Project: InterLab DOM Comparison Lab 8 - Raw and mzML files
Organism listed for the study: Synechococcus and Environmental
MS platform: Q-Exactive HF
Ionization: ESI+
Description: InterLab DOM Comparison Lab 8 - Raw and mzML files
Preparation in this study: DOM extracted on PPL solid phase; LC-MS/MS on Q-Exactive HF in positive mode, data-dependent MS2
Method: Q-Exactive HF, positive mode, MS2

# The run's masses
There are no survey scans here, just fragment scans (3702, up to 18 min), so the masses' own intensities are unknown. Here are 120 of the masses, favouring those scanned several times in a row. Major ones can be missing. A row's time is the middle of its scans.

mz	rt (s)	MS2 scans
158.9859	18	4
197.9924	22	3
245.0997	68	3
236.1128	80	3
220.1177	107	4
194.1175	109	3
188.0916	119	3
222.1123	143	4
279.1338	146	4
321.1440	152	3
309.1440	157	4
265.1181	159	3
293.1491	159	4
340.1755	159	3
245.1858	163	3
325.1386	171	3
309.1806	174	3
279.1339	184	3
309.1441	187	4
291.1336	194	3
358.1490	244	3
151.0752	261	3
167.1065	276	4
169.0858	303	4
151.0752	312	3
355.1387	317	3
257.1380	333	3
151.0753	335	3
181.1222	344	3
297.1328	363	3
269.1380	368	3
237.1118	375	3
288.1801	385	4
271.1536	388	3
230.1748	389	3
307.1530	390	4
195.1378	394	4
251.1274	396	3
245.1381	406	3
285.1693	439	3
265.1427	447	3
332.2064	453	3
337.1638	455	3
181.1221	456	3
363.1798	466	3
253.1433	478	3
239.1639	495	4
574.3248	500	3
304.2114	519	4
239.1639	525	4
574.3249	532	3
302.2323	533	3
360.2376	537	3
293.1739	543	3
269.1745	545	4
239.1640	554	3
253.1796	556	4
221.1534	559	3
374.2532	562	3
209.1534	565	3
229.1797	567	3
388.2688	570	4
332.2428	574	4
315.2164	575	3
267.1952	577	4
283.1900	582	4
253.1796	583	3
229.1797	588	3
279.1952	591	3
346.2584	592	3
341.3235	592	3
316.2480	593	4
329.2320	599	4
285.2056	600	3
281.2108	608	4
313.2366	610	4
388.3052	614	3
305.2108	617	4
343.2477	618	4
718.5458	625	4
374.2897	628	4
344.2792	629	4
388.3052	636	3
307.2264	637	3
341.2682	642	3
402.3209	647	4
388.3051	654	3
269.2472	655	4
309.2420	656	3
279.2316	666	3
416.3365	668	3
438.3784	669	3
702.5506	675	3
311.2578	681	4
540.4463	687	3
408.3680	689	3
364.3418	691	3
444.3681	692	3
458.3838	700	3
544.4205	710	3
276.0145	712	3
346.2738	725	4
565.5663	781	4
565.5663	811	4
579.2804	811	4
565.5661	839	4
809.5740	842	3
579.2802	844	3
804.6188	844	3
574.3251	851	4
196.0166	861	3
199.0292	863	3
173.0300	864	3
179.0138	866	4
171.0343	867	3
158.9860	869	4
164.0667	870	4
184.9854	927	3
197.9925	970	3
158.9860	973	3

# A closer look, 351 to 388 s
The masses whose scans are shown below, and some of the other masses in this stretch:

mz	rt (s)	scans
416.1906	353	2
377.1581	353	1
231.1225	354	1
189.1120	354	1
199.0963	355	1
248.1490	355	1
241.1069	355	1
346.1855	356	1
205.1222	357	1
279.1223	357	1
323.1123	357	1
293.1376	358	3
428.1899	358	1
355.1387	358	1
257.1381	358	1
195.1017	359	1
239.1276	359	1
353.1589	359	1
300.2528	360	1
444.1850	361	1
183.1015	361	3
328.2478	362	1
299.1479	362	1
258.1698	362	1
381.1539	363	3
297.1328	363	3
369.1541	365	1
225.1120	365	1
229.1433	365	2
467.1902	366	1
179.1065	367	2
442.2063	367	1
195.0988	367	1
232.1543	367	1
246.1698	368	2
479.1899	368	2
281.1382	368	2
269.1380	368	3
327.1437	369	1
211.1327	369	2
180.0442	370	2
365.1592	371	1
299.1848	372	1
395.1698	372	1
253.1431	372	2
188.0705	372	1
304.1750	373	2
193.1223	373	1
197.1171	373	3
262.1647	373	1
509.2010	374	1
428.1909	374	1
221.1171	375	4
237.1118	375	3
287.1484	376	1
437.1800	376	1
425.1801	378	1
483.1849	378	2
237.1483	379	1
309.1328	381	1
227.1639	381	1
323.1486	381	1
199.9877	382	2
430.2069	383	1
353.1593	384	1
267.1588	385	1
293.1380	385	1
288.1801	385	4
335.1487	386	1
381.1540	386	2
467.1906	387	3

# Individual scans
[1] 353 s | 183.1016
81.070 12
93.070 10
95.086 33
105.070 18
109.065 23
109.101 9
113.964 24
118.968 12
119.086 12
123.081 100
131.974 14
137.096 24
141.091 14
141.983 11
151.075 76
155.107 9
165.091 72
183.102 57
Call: Composition C10H15O3+; not identified further. Estimated probability 0.98.
Peak formulas, by exact mass: 81.070 C6H9+ | 93.070 C7H9+ (loss of C3H6O3) | 95.086 C7H11+ (loss of C3H4O3) | 105.070 C8H9+ (loss of C2H6O3) | 109.065 C7H9O+ (loss of C3H6O2) | 109.101 C8H13+ (loss of C2H2O3) | 119.086 C9H11+ (loss of CH2O2 + H2O) | 123.081 C8H11O+ (loss of C2H4O2) | 137.096 C9H13O+ (loss of CH2O2) | 141.091 C8H13O2+ (loss of C2H2O) | 151.075 C9H11O2+ (loss of CH4O) | 155.107 C9H15O2+ (loss of CO) | 165.091 C10H13O2+ (loss of H2O) | 183.102 C10H15O3+ (precursor)

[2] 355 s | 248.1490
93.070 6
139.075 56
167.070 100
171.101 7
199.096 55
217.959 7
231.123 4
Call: C11H22NO5+; most likely C11H18O5 as [M+NH4]+. No structure assigned. Estimated probability 0.99.
Peak formulas, by exact mass: 93.070 C7H9+ | 139.075 C8H11O2+ | 167.070 C9H11O3+ | 171.101 C9H15O3+ (loss of C2H7NO2) | 199.096 C10H15O4+ | 231.123 C11H19O5+ (loss of NH3)

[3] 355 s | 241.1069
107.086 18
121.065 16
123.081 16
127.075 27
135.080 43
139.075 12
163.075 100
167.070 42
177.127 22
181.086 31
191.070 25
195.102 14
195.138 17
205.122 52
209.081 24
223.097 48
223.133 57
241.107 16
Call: Composition C12H17O5+; not identified further. Estimated probability 1.00.
Peak formulas, by exact mass: 107.086 C8H11+ | 121.065 C8H9O+ | 123.081 C8H11O+ | 127.075 C7H11O2+ | 135.080 C9H11O+ | 139.075 C8H11O2+ | 163.075 C10H11O2+ (loss of C2H6O3) | 167.070 C9H11O3+ (loss of C3H6O2) | 181.086 C10H13O3+ (loss of C2H4O2) | 191.070 C11H11O3+ | 195.102 C11H15O3+ (loss of CH2O2) | 209.081 C11H13O4+ (loss of CH4O) | 223.097 C12H15O4+ (loss of H2O) | 241.107 C12H17O5+ (precursor)

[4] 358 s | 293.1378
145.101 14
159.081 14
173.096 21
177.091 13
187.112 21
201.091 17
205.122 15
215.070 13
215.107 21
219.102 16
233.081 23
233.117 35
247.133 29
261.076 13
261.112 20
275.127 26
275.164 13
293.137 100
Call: Composition C16H21O5+; not identified further. Estimated probability 0.99.
Peak formulas, by exact mass: 145.101 C11H13+ | 159.081 C11H11O+ | 173.096 C12H13O+ | 177.091 C11H13O2+ | 187.112 C13H15O+ | 201.091 C13H13O2+ (loss of C3H8O3) | 205.122 C13H17O2+ (loss of C3H4O3) | 215.070 C13H11O3+ | 215.107 C14H15O2+ (loss of C2H6O3) | 219.102 C13H15O3+ (loss of C3H6O2) | 233.081 C13H13O4+ (loss of C3H8O) | 233.117 C14H17O3+ (loss of C2H4O2) | 247.133 C15H19O3+ (loss of CH2O2) | 261.112 C15H17O4+ (loss of CH4O) | 293.137 C16H21O5+ (precursor)

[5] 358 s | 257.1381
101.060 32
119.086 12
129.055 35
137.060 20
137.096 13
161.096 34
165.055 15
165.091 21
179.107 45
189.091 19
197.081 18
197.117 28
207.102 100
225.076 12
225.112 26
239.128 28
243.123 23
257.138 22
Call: C13H21O5+; most likely C13H20O5 as [M+H]+. No structure assigned. Estimated probability 0.84.
Peak formulas, by exact mass: 101.060 C5H9O2+ | 119.086 C9H11+ | 129.055 C6H9O3+ | 137.060 C8H9O2+ | 137.096 C9H13O+ | 161.096 C11H13O+ | 165.091 C10H13O2+ (loss of C3H8O3) | 179.107 C11H15O2+ (loss of C2H6O3) | 189.091 C12H13O2+ | 197.081 C10H13O4+ (loss of C3H8O) | 197.117 C11H17O3+ (loss of C2H4O2) | 207.102 C12H15O3+ | 225.112 C12H17O4+ (loss of CH4O) | 239.128 C13H19O4+ (loss of H2O) | 243.123 C12H19O5+ (loss of CH2) | 257.138 C13H21O5+ (precursor)

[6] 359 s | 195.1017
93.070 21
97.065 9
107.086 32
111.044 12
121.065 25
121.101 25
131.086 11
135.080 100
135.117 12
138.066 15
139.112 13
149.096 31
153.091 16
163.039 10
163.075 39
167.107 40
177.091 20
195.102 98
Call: Composition C11H15O3+; not identified further. Estimated probability 1.00.
Peak formulas, by exact mass: 93.070 C7H9+ | 97.065 C6H9O+ (loss of C5H6O2) | 107.086 C8H11+ (loss of C3H4O3) | 111.044 C6H7O2+ (loss of C5H8O) | 121.065 C8H9O+ (loss of C3H6O2) | 121.101 C9H13+ (loss of C2H2O3) | 131.086 C10H11+ (loss of CH2O2 + H2O) | 135.080 C9H11O+ (loss of C2H4O2) | 139.112 C9H15O+ (loss of C2O2) | 149.096 C10H13O+ (loss of CH2O2) | 153.091 C9H13O2+ (loss of C2H2O) | 163.075 C10H11O2+ (loss of CH4O) | 167.107 C10H15O2+ (loss of CO) | 177.091 C11H13O2+ (loss of H2O) | 195.102 C11H15O3+ (precursor)

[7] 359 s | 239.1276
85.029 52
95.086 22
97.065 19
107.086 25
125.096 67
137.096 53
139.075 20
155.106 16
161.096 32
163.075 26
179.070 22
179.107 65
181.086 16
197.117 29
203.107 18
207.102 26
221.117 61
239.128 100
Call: Composition C13H19O4+; not identified further. Estimated probability 1.00.
Peak formulas, by exact mass: 85.029 C4H5O2+ | 95.086 C7H11+ | 97.065 C6H9O+ | 107.086 C8H11+ | 125.096 C8H13O+ | 137.096 C9H13O+ | 139.075 C8H11O2+ | 155.106 C9H15O2+ (loss of C4H4O2) | 161.096 C11H13O+ (loss of C2H6O3) | 163.075 C10H11O2+ (loss of C3H8O2) | 179.070 C10H11O3+ (loss of C3H8O) | 179.107 C11H15O2+ (loss of C2H4O2) | 181.086 C10H13O3+ (loss of C3H6O) | 197.117 C11H17O3+ (loss of C2H2O) | 203.107 C13H15O2+ (loss of 2 H2O) | 207.102 C12H15O3+ (loss of CH4O) | 221.117 C13H17O3+ (loss of H2O) | 239.128 C13H19O4+ (precursor)

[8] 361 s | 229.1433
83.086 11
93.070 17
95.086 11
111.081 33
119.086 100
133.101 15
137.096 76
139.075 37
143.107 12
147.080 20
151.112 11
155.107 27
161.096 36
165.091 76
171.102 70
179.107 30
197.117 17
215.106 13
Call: C12H21O4+; most likely C12H20O4 as [M+H]+. No structure assigned. Estimated probability 0.94.
Peak formulas, by exact mass: 83.086 C6H11+ | 93.070 C7H9+ | 95.086 C7H11+ | 111.081 C7H11O+ | 119.086 C9H11+ | 133.101 C10H13+ | 137.096 C9H13O+ (loss of C3H8O3) | 139.075 C8H11O2+ (loss of C4H10O2) | 143.107 C8H15O2+ (loss of C4H6O2) | 147.080 C10H11O+ | 151.112 C10H15O+ (loss of C2H6O3) | 155.107 C9H15O2+ (loss of C3H6O2) | 161.096 C11H13O+ | 165.091 C10H13O2+ | 171.102 C9H15O3+ (loss of C3H6O) | 179.107 C11H15O2+ | 197.117 C11H17O3+ (loss of CH4O)

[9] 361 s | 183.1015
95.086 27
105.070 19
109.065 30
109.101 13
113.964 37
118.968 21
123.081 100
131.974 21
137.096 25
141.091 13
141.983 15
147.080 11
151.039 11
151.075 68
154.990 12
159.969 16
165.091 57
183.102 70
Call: Composition C10H15O3+; not identified further. Estimated probability 0.98.
Peak formulas, by exact mass: 95.086 C7H11+ (loss of C3H4O3) | 105.070 C8H9+ (loss of C2H6O3) | 109.065 C7H9O+ (loss of C3H6O2) | 109.101 C8H13+ (loss of C2H2O3) | 123.081 C8H11O+ (loss of C2H4O2) | 137.096 C9H13O+ (loss of CH2O2) | 141.091 C8H13O2+ (loss of C2H2O) | 147.080 C10H11O+ (loss of 2 H2O) | 151.075 C9H11O2+ (loss of CH4O) | 165.091 C10H13O2+ (loss of H2O) | 183.102 C10H15O3+ (precursor)

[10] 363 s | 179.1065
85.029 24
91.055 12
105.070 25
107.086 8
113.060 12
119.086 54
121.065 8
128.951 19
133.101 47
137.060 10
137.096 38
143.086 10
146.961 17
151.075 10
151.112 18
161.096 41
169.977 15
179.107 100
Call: Composition C11H15O2+; not identified further. Estimated probability 1.00.
Peak formulas, by exact mass: 85.029 C4H5O2+ (loss of C7H10) | 91.055 C7H7+ (loss of C4H8O2) | 105.070 C8H9+ (loss of C3H6O2) | 107.086 C8H11+ (loss of C3H4O2) | 113.060 C6H9O2+ (loss of C5H6) | 119.086 C9H11+ (loss of C2H4O2) | 121.065 C8H9O+ (loss of C3H6O) | 133.101 C10H13+ (loss of CH2O2) | 137.060 C8H9O2+ (loss of C3H6) | 137.096 C9H13O+ (loss of C2H2O) | 143.086 C11H11+ (loss of 2 H2O) | 151.075 C9H11O2+ (loss of C2H4) | 151.112 C10H15O+ (loss of CO) | 161.096 C11H13O+ (loss of H2O) | 179.107 C11H15O2+ (precursor)

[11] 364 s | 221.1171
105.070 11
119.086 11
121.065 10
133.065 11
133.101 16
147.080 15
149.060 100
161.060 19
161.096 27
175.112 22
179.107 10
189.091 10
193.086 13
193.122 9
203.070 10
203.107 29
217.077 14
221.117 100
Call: Composition C13H17O3+; not identified further. Estimated probability 1.00.
Peak formulas, by exact mass: 105.070 C8H9+ | 119.086 C9H11+ | 121.065 C8H9O+ | 133.065 C9H9O+ (loss of C4H8O2) | 133.101 C10H13+ (loss of C3H4O3) | 147.080 C10H11O+ (loss of C3H6O2) | 149.060 C9H9O2+ (loss of C4H8O) | 161.060 C10H9O2+ (loss of C3H8O) | 161.096 C11H13O+ (loss of C2H4O2) | 175.112 C12H15O+ (loss of CH2O2) | 179.107 C11H15O2+ (loss of C2H2O) | 189.091 C12H13O2+ (loss of CH4O) | 193.086 C11H13O3+ (loss of C2H4) | 193.122 C12H17O2+ (loss of CO) | 203.107 C13H15O2+ (loss of H2O) | 221.117 C13H17O3+ (precursor)

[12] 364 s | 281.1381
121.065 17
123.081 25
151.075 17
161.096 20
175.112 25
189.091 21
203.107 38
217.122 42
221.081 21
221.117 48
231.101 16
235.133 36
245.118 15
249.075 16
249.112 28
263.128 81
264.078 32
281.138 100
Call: Composition C15H21O5+; not identified further. Estimated probability 1.00.
Peak formulas, by exact mass: 121.065 C8H9O+ | 123.081 C8H11O+ | 151.075 C9H11O2+ | 161.096 C11H13O+ | 175.112 C12H15O+ | 189.091 C12H13O2+ (loss of C3H8O3) | 203.107 C13H15O2+ (loss of C2H6O3) | 217.122 C14H17O2+ (loss of CH2O2 + H2O) | 221.081 C12H13O4+ (loss of C3H8O) | 221.117 C13H17O3+ (loss of C2H4O2) | 231.101 C14H15O3+ | 235.133 C14H19O3+ (loss of CH2O2) | 245.118 C15H17O3+ (loss of 2 H2O) | 249.112 C14H17O4+ (loss of CH4O) | 263.128 C15H19O4+ (loss of H2O) | 281.138 C15H21O5+ (precursor)

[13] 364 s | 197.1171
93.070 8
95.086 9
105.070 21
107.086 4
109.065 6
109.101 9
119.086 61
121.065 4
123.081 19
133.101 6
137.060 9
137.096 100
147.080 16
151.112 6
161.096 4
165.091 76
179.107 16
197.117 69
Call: Composition C11H17O3+; not identified further. Estimated probability 1.00.
Peak formulas, by exact mass: 93.070 C7H9+ | 95.086 C7H11+ | 105.070 C8H9+ (loss of C3H8O3) | 107.086 C8H11+ (loss of C3H6O3) | 109.065 C7H9O+ (loss of C4H8O2) | 109.101 C8H13+ (loss of C3H4O3) | 119.086 C9H11+ (loss of C2H6O3) | 121.065 C8H9O+ (loss of C3H8O2) | 123.081 C8H11O+ (loss of C3H6O2) | 133.101 C10H13+ (loss of CH2O2 + H2O) | 137.060 C8H9O2+ (loss of C3H8O) | 137.096 C9H13O+ (loss of C2H4O2) | 147.080 C10H11O+ | 151.112 C10H15O+ (loss of CH2O2) | 161.096 C11H13O+ (loss of 2 H2O) | 165.091 C10H13O2+ (loss of CH4O) | 179.107 C11H15O2+ (loss of H2O) | 197.117 C11H17O3+ (precursor)

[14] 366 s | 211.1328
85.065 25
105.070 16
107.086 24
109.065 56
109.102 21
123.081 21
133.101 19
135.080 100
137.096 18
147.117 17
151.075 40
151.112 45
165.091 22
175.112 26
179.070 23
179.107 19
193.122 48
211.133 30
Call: C12H19O3+; most likely C12H18O3 as [M+H]+. No structure assigned. Estimated probability 0.76.
Peak formulas, by exact mass: 85.065 C5H9O+ | 105.070 C8H9+ | 107.086 C8H11+ | 109.065 C7H9O+ | 109.102 C8H13+ | 123.081 C8H11O+ (loss of C4H8O2) | 133.101 C10H13+ (loss of C2H6O3) | 135.080 C9H11O+ (loss of C3H8O2) | 137.096 C9H13O+ (loss of C3H6O2) | 147.117 C11H15+ (loss of CH2O2 + H2O) | 151.075 C9H11O2+ (loss of C3H8O) | 151.112 C10H15O+ (loss of C2H4O2) | 165.091 C10H13O2+ (loss of C2H6O) | 175.112 C12H15O+ (loss of 2 H2O) | 179.107 C11H15O2+ (loss of CH4O) | 193.122 C12H17O2+ (loss of H2O) | 211.133 C12H19O3+ (precursor)

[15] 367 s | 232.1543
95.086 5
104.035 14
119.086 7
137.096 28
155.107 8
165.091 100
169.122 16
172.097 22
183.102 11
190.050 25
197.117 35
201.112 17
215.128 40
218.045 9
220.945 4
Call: Composition C11H22NO4+; not identified further. Estimated probability 1.00.
Peak formulas, by exact mass: 95.086 C7H11+ | 119.086 C9H11+ | 137.096 C9H13O+ | 155.107 C9H15O2+ (loss of C2H7NO2) | 165.091 C10H13O2+ | 169.122 C10H17O2+ (loss of CH5NO2) | 172.097 C8H14NO3+ (loss of C3H8O) | 183.102 C10H15O3+ | 197.117 C11H17O3+ (loss of H2O + NH3) | 201.112 C10H17O4+ (loss of CH5N) | 215.128 C11H19O4+ (loss of NH3)

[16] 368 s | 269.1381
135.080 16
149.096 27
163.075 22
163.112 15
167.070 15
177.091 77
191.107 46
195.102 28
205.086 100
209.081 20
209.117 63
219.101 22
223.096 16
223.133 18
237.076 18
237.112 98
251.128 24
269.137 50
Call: Composition C14H21O5+; not identified further. Estimated probability 1.00.
Peak formulas, by exact mass: 135.080 C9H11O+ | 149.096 C10H13O+ | 163.075 C10H11O2+ | 163.112 C11H15O+ | 167.070 C9H11O3+ | 177.091 C11H13O2+ (loss of C3H8O3) | 191.107 C12H15O2+ (loss of C2H6O3) | 195.102 C11H15O3+ (loss of C3H6O2) | 205.086 C12H13O3+ | 209.081 C11H13O4+ (loss of C3H8O) | 209.117 C12H17O3+ (loss of C2H4O2) | 219.101 C13H15O3+ | 223.096 C12H15O4+ (loss of C2H6O) | 223.133 C13H19O3+ (loss of CH2O2) | 237.112 C13H17O4+ (loss of CH4O) | 251.128 C14H19O4+ (loss of H2O) | 269.137 C14H21O5+ (precursor)

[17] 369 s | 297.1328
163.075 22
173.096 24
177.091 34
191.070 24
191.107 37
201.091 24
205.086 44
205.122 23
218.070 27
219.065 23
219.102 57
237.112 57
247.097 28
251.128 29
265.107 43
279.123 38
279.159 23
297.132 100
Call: C15H21O6+; most likely C15H20O6 as [M+H]+. No structure assigned. Estimated probability 0.91.
Peak formulas, by exact mass: 163.075 C10H11O2+ | 173.096 C12H13O+ | 177.091 C11H13O2+ | 191.070 C11H11O3+ | 191.107 C12H15O2+ | 201.091 C13H13O2+ | 205.086 C12H13O3+ (loss of C3H8O3) | 205.122 C13H17O2+ (loss of C2H4O4) | 219.065 C12H11O4+ | 219.102 C13H15O3+ (loss of C2H6O3) | 237.112 C13H17O4+ (loss of C2H4O2) | 247.097 C14H15O4+ | 251.128 C14H19O4+ (loss of CH2O2) | 265.107 C14H17O5+ (loss of CH4O) | 279.123 C15H19O5+ (loss of H2O) | 297.132 C15H21O6+ (precursor)

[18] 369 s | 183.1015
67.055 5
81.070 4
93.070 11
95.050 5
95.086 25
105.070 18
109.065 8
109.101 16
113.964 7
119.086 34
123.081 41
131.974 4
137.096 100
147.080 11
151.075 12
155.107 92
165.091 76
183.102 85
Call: Composition C10H15O3+; not identified further. Estimated probability 1.00.
Peak formulas, by exact mass: 67.055 C5H7+ | 81.070 C6H9+ | 93.070 C7H9+ (loss of C3H6O3) | 95.050 C6H7O+ (loss of C4H8O2) | 95.086 C7H11+ (loss of C3H4O3) | 105.070 C8H9+ (loss of C2H6O3) | 109.065 C7H9O+ (loss of C3H6O2) | 109.101 C8H13+ (loss of C2H2O3) | 119.086 C9H11+ (loss of CH2O2 + H2O) | 123.081 C8H11O+ (loss of C2H4O2) | 137.096 C9H13O+ (loss of CH2O2) | 147.080 C10H11O+ (loss of 2 H2O) | 151.075 C9H11O2+ (loss of CH4O) | 155.107 C9H15O2+ (loss of CO) | 165.091 C10H13O2+ (loss of H2O) | 183.102 C10H15O3+ (precursor)

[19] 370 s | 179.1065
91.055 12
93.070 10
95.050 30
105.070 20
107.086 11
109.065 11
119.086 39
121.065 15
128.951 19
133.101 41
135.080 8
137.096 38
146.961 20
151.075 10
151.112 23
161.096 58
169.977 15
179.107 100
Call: Composition C11H15O2+; not identified further. Estimated probability 1.00.
Peak formulas, by exact mass: 91.055 C7H7+ (loss of C4H8O2) | 93.070 C7H9+ (loss of C4H6O2) | 95.050 C6H7O+ (loss of C5H8O) | 105.070 C8H9+ (loss of C3H6O2) | 107.086 C8H11+ (loss of C3H4O2) | 109.065 C7H9O+ (loss of C4H6O) | 119.086 C9H11+ (loss of C2H4O2) | 121.065 C8H9O+ (loss of C3H6O) | 133.101 C10H13+ (loss of CH2O2) | 135.080 C9H11O+ (loss of C2H4O) | 137.096 C9H13O+ (loss of C2H2O) | 151.075 C9H11O2+ (loss of C2H4) | 151.112 C10H15O+ (loss of CO) | 161.096 C11H13O+ (loss of H2O) | 179.107 C11H15O2+ (precursor)

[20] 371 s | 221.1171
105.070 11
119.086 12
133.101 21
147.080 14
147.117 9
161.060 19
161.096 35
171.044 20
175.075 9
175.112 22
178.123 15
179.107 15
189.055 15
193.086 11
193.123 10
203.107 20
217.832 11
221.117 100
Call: Composition C13H17O3+; not identified further. Estimated probability 1.00.
Peak formulas, by exact mass: 105.070 C8H9+ | 119.086 C9H11+ | 133.101 C10H13+ (loss of C3H4O3) | 147.080 C10H11O+ (loss of C3H6O2) | 147.117 C11H15+ (loss of C2H2O3) | 161.060 C10H9O2+ (loss of C3H8O) | 161.096 C11H13O+ (loss of C2H4O2) | 175.075 C11H11O2+ (loss of C2H6O) | 175.112 C12H15O+ (loss of CH2O2) | 179.107 C11H15O2+ (loss of C2H2O) | 193.086 C11H13O3+ (loss of C2H4) | 193.123 C12H17O2+ (loss of CO) | 203.107 C13H15O2+ (loss of H2O) | 221.117 C13H17O3+ (precursor)

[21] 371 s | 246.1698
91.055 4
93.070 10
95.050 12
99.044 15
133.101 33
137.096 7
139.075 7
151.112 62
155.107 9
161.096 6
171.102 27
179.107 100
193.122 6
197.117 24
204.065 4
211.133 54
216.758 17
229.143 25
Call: Composition C12H24NO4+; not identified further. Estimated probability 1.00.
Peak formulas, by exact mass: 91.055 C7H7+ | 93.070 C7H9+ | 95.050 C6H7O+ | 99.044 C5H7O2+ | 133.101 C10H13+ | 137.096 C9H13O+ | 151.112 C10H15O+ | 155.107 C9H15O2+ (loss of C3H9NO2) | 161.096 C11H13O+ | 171.102 C9H15O3+ (loss of C3H9NO) | 179.107 C11H15O2+ | 193.122 C12H17O2+ (loss of 2 H2O + NH3) | 197.117 C11H17O3+ | 211.133 C12H19O3+ (loss of H2O + NH3) | 229.143 C12H21O4+ (loss of NH3)

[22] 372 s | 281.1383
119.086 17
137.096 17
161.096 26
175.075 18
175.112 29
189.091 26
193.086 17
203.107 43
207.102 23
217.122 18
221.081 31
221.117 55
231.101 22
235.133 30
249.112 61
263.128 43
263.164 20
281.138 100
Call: Composition C15H21O5+; not identified further. Estimated probability 1.00.
Peak formulas, by exact mass: 119.086 C9H11+ | 137.096 C9H13O+ | 161.096 C11H13O+ | 175.075 C11H11O2+ | 175.112 C12H15O+ | 189.091 C12H13O2+ (loss of C3H8O3) | 193.086 C11H13O3+ (loss of C4H8O2) | 203.107 C13H15O2+ (loss of C2H6O3) | 207.102 C12H15O3+ (loss of C3H6O2) | 217.122 C14H17O2+ (loss of CH2O2 + H2O) | 221.081 C12H13O4+ (loss of C3H8O) | 221.117 C13H17O3+ (loss of C2H4O2) | 231.101 C14H15O3+ | 235.133 C14H19O3+ (loss of CH2O2) | 249.112 C14H17O4+ (loss of CH4O) | 263.128 C15H19O4+ (loss of H2O) | 281.138 C15H21O5+ (precursor)

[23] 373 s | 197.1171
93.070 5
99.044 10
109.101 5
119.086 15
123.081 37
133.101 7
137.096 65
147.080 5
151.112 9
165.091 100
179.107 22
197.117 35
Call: Composition C11H17O3+; not identified further. Estimated probability 1.00.
Peak formulas, by exact mass: 93.070 C7H9+ | 99.044 C5H7O2+ (loss of C6H10O) | 109.101 C8H13+ (loss of C3H4O3) | 119.086 C9H11+ (loss of C2H6O3) | 123.081 C8H11O+ (loss of C3H6O2) | 133.101 C10H13+ (loss of CH2O2 + H2O) | 137.096 C9H13O+ (loss of C2H4O2) | 147.080 C10H11O+ | 151.112 C10H15O+ (loss of CH2O2) | 165.091 C10H13O2+ (loss of CH4O) | 179.107 C11H15O2+ (loss of H2O) | 197.117 C11H17O3+ (precursor)

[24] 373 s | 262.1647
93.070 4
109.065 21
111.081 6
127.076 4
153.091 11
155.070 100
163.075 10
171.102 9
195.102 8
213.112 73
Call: C12H24NO5+; most likely C12H20O5 as [M+NH4]+. No structure assigned. Estimated probability 0.99.
Peak formulas, by exact mass: 93.070 C7H9+ | 109.065 C7H9O+ | 111.081 C7H11O+ | 127.076 C7H11O2+ | 153.091 C9H13O2+ | 163.075 C10H11O2+ | 171.102 C9H15O3+ (loss of C3H9NO2) | 195.102 C11H15O3+ | 213.112 C11H17O4+

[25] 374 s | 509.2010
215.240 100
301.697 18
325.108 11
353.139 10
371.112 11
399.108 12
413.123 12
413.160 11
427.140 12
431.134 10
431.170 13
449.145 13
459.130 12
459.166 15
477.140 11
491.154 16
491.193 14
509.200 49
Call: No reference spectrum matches. No formula scored well.

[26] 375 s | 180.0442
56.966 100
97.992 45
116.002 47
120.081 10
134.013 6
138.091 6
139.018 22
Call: Likely calcium adduct ion: CaC6H10N3O+. Estimated probability 0.90.

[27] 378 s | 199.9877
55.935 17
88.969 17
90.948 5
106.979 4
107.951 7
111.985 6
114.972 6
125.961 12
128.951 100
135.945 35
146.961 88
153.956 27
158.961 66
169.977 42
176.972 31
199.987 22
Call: Reads as inorganic or metal-containing ion. Estimated probability 0.80.

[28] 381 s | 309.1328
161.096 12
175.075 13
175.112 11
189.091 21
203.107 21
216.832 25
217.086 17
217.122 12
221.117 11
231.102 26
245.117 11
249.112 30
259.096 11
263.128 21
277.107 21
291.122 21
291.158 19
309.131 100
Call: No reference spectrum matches. No formula scored well. Precursor loses H2O to 291.122, CH4O to 277.107, CH2O2 to 263.128, C2H4O2 to 249.112. Low-mass fragments fit 161.096 C11H13O+.

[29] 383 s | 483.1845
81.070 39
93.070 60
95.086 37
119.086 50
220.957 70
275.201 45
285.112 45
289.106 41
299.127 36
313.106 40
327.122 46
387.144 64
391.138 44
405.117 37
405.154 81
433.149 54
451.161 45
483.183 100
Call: Ion formula probably C23H31O11+. This ion alone may not settle the call. Estimated probability 0.64.
Peak formulas, by exact mass: 81.070 C6H9+ | 93.070 C7H9+ | 95.086 C7H11+ | 119.086 C9H11+ | 275.201 C18H27O2+ | 285.112 C17H17O4+ | 299.127 C18H19O4+ | 387.144 C21H23O7+ | 405.154 C21H25O8+ (loss of C2H6O3) | 451.161 C22H27O10+ (loss of CH4O) | 483.183 C23H31O11+ (precursor)

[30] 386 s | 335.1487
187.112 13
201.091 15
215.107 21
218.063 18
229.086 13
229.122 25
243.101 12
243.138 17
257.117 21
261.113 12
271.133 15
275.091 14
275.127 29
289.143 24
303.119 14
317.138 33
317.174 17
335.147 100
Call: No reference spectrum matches. No formula scored well. Precursor loses H2O to 317.138, CH2O2 to 289.143, C2H4O2 to 275.127, CH2O2 + H2O to 271.133.

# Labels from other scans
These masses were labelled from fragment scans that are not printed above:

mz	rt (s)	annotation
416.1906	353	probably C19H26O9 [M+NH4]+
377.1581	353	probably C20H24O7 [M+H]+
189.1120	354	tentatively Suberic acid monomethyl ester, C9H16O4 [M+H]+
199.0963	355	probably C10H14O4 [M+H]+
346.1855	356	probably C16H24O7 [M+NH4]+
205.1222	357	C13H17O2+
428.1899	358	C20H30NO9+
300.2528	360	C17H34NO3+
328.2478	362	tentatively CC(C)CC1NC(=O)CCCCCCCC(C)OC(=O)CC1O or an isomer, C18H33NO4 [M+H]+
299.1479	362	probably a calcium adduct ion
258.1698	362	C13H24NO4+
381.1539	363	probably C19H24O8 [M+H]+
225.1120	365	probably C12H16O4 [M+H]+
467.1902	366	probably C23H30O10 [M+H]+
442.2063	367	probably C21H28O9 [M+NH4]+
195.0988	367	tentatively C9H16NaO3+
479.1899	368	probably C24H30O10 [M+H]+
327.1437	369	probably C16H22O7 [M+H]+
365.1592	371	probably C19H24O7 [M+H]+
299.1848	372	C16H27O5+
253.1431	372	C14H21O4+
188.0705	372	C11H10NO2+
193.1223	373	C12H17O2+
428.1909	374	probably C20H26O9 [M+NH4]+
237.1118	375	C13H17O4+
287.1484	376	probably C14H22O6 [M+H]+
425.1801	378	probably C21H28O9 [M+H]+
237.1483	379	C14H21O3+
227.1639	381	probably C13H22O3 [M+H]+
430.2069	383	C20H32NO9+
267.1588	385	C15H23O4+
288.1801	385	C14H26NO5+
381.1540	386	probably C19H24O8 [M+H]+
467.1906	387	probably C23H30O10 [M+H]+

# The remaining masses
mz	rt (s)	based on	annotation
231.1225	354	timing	probably [M+H]+ of the molecule that gives 248.1490 (C11H18O5)
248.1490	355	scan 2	probably C11H18O5 [M+NH4]+
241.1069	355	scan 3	C12H17O5+
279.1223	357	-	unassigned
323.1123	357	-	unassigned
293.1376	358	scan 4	C16H21O5+
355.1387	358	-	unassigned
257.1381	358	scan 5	probably C13H20O5 [M+H]+
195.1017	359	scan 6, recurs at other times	C11H15O3+ (perhaps background, or a peak's tail)
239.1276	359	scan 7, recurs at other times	C13H19O4+ (perhaps background, or a peak's tail)
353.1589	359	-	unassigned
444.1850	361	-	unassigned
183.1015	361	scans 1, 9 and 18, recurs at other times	C10H15O3+ (perhaps background, or a peak's tail)
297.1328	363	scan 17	probably C15H20O6 [M+H]+
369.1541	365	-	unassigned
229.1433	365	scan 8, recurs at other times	probably C12H20O4 [M+H]+ (perhaps background, or a peak's tail)
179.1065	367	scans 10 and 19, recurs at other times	C11H15O2+ (perhaps background, or a peak's tail)
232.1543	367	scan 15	C11H22NO4+
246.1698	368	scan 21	C12H24NO4+
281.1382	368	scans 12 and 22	C15H21O5+
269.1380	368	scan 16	C14H21O5+
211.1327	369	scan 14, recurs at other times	probably C12H18O3 [M+H]+ (perhaps background, or a peak's tail)
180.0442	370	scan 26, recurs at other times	probably a calcium adduct ion (perhaps background, or a peak's tail)
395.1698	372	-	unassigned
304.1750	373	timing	probably [M+NH4]+ of the molecule that gives 287.1484 (C14H22O6)
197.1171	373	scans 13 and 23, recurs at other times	C11H17O3+ (perhaps background, or a peak's tail)
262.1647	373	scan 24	probably C12H20O5 [M+NH4]+
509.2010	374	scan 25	unassigned
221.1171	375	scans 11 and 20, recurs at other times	C13H17O3+ (perhaps background, or a peak's tail)
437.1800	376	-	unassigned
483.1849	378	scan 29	tentatively C23H31O11+
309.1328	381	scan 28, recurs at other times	unassigned (perhaps background, or a peak's tail)
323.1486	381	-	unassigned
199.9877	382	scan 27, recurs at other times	probably an inorganic or metal-containing ion (perhaps background, or a peak's tail)
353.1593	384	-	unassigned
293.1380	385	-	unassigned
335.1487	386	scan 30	unassigned

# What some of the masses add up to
- At 355 s, 2 masses probably come from one molecule, C11H18O5: 248.1490 [M+NH4]+ and 231.1225 [M+H]+.
- At 376 s, 2 masses probably come from one molecule, C14H22O6: 287.1484 [M+H]+ and 304.1750 [M+NH4]+.